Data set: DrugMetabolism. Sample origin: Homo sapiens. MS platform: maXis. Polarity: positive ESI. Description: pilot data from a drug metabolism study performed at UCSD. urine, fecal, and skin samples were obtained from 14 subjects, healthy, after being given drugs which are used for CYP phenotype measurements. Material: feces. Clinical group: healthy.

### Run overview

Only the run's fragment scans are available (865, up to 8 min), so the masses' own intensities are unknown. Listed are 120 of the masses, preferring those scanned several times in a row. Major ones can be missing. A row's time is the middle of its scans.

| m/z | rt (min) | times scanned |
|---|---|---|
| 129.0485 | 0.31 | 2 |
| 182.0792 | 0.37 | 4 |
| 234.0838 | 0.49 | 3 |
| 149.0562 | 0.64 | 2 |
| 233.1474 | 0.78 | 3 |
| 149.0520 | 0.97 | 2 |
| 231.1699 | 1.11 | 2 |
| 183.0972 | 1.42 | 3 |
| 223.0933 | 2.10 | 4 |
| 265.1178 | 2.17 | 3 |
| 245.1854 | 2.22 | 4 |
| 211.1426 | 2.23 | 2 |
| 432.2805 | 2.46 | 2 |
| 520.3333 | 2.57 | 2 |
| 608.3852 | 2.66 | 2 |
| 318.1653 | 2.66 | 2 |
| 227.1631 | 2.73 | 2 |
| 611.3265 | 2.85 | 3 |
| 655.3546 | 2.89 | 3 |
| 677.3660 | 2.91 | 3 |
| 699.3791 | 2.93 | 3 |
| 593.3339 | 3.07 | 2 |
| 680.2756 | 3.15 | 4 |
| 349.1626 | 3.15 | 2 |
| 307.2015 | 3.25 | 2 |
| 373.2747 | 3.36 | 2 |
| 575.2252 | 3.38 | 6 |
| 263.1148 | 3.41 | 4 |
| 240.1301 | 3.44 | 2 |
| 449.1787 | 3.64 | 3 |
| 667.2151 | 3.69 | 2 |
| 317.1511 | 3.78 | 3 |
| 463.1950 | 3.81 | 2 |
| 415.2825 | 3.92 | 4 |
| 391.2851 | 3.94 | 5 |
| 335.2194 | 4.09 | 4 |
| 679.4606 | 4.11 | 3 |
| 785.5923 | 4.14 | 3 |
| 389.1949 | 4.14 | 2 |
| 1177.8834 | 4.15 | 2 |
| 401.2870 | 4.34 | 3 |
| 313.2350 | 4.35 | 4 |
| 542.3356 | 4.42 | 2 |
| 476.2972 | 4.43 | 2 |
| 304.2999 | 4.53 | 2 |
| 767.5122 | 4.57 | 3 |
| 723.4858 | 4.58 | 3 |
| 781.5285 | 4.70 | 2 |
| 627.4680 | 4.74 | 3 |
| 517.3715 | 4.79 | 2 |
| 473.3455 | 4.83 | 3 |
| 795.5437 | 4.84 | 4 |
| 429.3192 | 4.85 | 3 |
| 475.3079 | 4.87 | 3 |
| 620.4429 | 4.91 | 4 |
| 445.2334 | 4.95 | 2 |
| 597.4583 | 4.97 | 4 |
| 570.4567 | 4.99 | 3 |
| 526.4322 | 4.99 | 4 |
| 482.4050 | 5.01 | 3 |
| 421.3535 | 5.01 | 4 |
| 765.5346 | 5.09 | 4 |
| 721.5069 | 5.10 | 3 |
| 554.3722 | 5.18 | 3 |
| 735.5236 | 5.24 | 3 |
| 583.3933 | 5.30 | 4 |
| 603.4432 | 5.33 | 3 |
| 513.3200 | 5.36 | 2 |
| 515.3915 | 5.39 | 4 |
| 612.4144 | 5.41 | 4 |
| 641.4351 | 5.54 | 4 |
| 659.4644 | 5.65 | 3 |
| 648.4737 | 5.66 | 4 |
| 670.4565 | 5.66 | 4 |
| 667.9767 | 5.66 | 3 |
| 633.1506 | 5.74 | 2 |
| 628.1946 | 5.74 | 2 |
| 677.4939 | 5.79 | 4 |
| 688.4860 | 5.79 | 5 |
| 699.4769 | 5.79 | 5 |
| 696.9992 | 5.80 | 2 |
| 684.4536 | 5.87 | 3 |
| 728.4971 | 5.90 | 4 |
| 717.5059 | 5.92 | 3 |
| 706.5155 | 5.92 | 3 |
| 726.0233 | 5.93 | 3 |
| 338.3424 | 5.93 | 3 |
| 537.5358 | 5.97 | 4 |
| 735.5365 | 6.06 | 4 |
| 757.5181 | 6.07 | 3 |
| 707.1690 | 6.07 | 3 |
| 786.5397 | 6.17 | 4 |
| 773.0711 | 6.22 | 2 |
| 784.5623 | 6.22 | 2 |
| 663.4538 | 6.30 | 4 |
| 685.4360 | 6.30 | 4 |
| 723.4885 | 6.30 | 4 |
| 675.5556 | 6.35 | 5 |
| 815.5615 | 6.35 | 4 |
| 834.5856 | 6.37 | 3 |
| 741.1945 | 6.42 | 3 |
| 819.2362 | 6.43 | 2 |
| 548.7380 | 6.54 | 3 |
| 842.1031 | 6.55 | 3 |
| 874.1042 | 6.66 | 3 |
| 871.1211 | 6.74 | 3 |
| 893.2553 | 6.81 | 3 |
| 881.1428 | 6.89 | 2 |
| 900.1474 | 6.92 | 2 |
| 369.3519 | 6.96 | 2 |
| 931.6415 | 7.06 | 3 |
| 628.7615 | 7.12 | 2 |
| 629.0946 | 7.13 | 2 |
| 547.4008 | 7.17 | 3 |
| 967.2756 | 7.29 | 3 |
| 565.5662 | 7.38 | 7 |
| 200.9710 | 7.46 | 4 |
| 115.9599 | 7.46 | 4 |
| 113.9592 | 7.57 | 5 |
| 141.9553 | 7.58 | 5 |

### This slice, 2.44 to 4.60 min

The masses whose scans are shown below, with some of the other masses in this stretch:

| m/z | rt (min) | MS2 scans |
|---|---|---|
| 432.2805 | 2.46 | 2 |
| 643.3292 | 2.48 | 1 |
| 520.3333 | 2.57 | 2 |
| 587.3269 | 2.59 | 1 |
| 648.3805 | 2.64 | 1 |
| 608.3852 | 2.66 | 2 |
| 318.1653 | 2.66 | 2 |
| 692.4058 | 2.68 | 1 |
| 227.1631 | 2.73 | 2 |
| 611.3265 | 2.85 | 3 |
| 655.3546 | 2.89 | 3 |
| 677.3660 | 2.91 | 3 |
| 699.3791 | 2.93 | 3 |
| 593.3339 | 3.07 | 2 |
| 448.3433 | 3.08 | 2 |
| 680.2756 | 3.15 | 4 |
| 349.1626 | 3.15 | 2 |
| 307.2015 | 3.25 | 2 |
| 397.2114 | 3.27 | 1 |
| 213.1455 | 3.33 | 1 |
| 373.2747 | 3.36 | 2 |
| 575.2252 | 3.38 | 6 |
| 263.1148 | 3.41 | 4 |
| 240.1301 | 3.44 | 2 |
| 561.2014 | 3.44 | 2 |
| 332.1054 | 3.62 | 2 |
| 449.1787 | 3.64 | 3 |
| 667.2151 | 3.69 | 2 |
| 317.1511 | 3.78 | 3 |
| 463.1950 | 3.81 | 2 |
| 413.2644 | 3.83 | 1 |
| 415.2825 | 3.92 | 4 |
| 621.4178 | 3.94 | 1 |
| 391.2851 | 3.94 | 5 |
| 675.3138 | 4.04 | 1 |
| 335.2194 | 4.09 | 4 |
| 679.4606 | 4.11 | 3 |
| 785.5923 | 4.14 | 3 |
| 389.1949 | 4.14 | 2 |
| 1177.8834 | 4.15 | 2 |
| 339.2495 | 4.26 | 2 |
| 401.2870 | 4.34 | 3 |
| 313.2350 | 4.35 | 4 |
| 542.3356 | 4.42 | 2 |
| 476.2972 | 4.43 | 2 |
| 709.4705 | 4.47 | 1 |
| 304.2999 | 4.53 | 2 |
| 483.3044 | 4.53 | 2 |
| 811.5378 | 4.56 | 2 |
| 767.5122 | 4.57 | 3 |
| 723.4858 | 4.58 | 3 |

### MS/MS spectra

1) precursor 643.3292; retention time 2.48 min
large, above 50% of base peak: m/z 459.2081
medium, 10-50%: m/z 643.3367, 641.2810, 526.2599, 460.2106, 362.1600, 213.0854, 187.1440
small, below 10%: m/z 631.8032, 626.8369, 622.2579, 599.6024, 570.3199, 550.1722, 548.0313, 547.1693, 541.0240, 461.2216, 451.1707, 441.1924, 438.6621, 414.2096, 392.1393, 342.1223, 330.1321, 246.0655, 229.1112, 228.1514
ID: C28H47N6O11+; most likely C28H46N6O11 as [M+H]+. No structure assigned. This scan alone may not settle the call.
Peaks:
459.2081 = C19H31N4O9+
362.1600 = C19H24NO6+
229.1112 = C5H17N4O6+
187.1440 = C9H19N2O2+

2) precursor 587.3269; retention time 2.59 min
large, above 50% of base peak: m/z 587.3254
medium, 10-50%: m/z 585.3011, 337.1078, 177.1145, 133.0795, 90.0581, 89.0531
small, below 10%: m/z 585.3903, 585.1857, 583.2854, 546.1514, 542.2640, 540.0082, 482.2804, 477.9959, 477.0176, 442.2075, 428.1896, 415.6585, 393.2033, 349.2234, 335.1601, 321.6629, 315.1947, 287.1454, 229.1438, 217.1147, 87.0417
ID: Ion formula probably C26H51O14+. This scan alone may not settle the call.

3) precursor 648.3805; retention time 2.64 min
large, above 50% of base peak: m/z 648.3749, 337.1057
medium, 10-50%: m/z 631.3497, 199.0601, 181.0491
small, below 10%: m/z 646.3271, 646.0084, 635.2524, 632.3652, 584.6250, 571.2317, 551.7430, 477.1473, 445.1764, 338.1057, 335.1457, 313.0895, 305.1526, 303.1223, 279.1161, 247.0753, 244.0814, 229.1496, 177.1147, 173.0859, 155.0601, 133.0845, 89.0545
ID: Ion formula probably C28H58NO15+. This scan alone may not settle the call.
Peaks:
648.3749 = precursor
631.3497 = C28H55O15+ (NH3 lost)
338.1057 = C12H20NO10+
337.1057 = C20H17O5+
335.1457 = C18H23O6+
313.0895 = C14H17O8+
305.1526 = C21H21O2+
303.1223 = C17H19O5+
279.1161 = C22H15+
247.0753 = C17H11O2+
244.0814 = C10H14NO6+
199.0601 = C9H11O5+
181.0491 = C9H9O4+
133.0845 = C6H13O3+

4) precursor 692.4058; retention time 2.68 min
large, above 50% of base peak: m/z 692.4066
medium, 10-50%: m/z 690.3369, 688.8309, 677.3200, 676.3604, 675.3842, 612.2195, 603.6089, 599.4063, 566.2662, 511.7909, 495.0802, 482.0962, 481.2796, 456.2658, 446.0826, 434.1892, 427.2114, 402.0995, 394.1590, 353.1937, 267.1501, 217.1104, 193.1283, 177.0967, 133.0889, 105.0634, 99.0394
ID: Composition C30H62NO16+; not identified further. This scan alone may not settle the call.

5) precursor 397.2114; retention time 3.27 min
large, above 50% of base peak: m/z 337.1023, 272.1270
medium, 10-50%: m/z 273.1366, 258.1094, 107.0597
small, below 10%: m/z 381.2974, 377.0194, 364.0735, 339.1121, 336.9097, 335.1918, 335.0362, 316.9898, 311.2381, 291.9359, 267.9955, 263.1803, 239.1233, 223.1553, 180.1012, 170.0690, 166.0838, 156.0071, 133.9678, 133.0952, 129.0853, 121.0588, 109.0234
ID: Ion formula probably C23H29N2O4+.
Peaks:
272.1270 = C16H18NO3+
263.1803 = C20H23+
258.1094 = C15H16NO3+
180.1012 = C10H14NO2+
166.0838 = C9H12NO2+
133.0952 = C5H13N2O2+
121.0588 = C3H9N2O3+
107.0597 = C6H7N2+

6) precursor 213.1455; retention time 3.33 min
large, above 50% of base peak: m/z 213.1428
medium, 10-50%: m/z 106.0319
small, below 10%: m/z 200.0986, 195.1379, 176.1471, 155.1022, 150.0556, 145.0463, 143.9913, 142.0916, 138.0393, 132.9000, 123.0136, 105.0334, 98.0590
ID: Ion formula probably C10H22NaO3+. This ion alone may not settle the call.

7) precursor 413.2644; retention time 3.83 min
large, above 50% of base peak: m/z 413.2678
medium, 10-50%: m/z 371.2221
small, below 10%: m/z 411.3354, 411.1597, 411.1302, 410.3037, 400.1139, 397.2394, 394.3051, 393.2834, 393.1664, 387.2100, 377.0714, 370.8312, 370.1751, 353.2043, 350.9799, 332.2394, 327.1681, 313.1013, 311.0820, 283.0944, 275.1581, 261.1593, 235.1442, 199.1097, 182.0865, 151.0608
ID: Ion formula probably C24H38NaO4+. This scan alone may not settle the call.

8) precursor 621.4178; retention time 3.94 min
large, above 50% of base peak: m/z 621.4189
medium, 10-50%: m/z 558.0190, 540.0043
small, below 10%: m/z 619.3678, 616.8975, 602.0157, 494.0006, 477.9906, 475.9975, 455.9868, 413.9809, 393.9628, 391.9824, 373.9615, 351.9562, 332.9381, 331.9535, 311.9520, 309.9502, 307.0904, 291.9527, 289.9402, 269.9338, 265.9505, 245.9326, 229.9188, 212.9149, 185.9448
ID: Composition C30H62NaO11+; not identified further. This ion alone may not settle the call.

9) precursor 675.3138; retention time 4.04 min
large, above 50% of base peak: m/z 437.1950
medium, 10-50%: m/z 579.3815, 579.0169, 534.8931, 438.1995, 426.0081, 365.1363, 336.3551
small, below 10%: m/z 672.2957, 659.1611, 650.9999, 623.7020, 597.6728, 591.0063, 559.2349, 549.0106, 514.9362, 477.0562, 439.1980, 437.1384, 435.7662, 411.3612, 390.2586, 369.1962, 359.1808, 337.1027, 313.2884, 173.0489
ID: Formula candidates: C39H47O10+, score 0.11.

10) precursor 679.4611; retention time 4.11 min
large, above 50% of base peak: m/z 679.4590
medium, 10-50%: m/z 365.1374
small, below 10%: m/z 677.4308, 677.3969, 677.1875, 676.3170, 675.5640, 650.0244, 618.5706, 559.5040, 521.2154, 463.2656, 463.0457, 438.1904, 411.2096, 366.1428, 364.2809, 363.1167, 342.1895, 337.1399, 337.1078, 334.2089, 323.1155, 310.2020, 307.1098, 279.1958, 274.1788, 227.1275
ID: Ion formula probably C33H68NaO12+. This ion alone may not settle the call.

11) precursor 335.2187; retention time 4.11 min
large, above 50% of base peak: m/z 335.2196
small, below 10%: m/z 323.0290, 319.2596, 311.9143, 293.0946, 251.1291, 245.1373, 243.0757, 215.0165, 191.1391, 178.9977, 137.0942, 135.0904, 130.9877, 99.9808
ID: Ion formula probably C18H32NaO4+. This scan alone may not settle the call.

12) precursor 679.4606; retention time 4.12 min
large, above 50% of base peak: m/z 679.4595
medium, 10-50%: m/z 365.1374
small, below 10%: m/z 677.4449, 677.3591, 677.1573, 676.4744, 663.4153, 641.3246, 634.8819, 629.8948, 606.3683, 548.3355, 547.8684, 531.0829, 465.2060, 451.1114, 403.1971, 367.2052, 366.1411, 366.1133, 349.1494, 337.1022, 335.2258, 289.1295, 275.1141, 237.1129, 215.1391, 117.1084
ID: Ion formula probably C33H68NaO12+. This ion alone may not settle the call.

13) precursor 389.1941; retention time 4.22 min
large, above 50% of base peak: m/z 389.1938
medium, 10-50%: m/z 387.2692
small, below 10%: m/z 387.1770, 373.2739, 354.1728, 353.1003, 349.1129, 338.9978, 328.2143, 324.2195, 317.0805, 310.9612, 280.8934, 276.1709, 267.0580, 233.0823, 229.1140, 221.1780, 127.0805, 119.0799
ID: Ion formula probably C20H30NaO6+. This scan alone may not settle the call.

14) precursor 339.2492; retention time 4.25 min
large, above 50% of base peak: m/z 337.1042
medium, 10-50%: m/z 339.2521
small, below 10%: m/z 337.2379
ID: Ion formula probably C18H36NaO4+. This scan alone may not settle the call. Some main peaks are unassigned, so the spectrum may be mixed.

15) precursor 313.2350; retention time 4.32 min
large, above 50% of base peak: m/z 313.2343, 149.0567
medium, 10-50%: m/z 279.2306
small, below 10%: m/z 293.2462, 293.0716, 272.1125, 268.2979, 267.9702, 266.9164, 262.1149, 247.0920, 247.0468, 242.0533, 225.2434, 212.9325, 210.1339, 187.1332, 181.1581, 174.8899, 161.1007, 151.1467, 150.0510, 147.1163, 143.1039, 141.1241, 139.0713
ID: Composition C18H33O4+; not identified further. This scan alone may not settle the call.

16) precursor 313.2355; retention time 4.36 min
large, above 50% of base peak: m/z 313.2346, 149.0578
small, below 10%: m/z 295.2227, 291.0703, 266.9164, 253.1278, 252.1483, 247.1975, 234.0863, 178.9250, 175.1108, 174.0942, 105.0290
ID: C18H33O4+; most likely C18H32O4 as [M+H]+. No structure assigned. This scan alone may not settle the call.
Peaks:
313.2346 = precursor
295.2227 = C18H31O3+ (H2O lost)
149.0578 = C9H9O2+

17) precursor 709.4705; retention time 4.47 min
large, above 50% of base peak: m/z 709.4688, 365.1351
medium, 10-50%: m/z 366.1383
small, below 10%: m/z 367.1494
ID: Formula candidates: C43H65O8+, score 0.09.

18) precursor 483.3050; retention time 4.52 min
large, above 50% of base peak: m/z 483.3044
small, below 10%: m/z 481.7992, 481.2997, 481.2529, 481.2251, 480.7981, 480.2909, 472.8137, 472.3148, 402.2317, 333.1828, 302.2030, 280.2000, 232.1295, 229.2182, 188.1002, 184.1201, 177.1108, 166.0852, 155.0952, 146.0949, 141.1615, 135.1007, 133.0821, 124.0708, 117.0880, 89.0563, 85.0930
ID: Small ions: 141.1615 C10H21+, 135.1007 C6H15O3+.

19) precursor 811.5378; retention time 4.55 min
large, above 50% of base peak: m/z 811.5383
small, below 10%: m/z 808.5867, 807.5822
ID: Ion formula probably C43H81NaO10P+. This ion alone may not settle the call.

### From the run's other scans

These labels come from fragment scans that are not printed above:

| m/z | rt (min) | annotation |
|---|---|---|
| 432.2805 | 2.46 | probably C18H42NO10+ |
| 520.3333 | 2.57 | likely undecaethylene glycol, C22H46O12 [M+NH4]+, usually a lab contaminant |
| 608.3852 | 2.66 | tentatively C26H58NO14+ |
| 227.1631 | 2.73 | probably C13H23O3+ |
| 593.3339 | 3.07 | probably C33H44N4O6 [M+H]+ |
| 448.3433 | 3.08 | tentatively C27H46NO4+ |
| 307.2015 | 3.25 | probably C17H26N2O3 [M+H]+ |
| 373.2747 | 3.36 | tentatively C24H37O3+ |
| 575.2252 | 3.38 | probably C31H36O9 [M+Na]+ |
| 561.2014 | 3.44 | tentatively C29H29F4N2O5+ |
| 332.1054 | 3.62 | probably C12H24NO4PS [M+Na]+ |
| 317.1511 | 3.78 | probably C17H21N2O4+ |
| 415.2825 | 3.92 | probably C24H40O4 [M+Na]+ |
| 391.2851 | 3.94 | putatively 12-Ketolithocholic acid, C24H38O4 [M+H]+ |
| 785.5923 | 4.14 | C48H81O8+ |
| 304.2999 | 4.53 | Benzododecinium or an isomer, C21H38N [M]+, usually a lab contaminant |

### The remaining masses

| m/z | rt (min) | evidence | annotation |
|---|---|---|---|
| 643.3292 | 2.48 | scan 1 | probably C28H46N6O11 [M+H]+ |
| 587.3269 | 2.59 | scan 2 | tentatively C26H51O14+ |
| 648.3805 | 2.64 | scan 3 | tentatively C28H58NO15+, in a PEG-type series, so probably a contaminant |
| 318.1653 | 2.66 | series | likely a PEG-type polymer or detergent, one of a series with steps of C2H4O |
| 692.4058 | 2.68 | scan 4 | probably C30H62NO16+, in a PEG-type series, so probably a contaminant |
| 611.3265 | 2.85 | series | likely a PEG-type polymer or detergent, one of a series with steps of C2H4O |
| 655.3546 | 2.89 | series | likely a PEG-type polymer or detergent, one of a series with steps of C2H4O |
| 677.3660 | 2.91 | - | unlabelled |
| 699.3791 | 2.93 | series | likely a PEG-type polymer or detergent, one of a series with steps of C2H4O |
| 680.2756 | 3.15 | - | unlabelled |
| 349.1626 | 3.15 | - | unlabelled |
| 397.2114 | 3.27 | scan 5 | tentatively C23H29N2O4+ |
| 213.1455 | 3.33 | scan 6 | tentatively C10H22NaO3+ |
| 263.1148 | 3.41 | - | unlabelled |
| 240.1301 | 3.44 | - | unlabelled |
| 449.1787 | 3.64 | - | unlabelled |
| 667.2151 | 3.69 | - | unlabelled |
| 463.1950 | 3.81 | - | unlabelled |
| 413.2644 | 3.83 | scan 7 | tentatively C24H38NaO4+ |
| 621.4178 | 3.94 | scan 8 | probably C30H62NaO11+ |
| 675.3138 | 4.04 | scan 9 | unlabelled |
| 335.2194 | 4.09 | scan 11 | tentatively C18H32NaO4+ |
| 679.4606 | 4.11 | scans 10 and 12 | tentatively C33H68NaO12+ |
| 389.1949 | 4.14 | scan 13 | tentatively C20H30NaO6+ |
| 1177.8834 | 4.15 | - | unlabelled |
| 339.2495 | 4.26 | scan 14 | tentatively C18H36NaO4+ (the spectrum may be mixed) |
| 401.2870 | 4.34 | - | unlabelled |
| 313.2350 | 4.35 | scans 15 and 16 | probably C18H32O4 [M+H]+ |
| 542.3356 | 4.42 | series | likely a PEG-type polymer or detergent, one of a series with steps of C2H4O |
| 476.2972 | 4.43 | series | likely a PEG-type polymer or detergent, one of a series with steps of C2H4O |
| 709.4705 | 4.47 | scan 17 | unlabelled |
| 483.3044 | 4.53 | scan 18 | unlabelled |
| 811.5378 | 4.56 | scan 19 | tentatively C43H81NaO10P+ |
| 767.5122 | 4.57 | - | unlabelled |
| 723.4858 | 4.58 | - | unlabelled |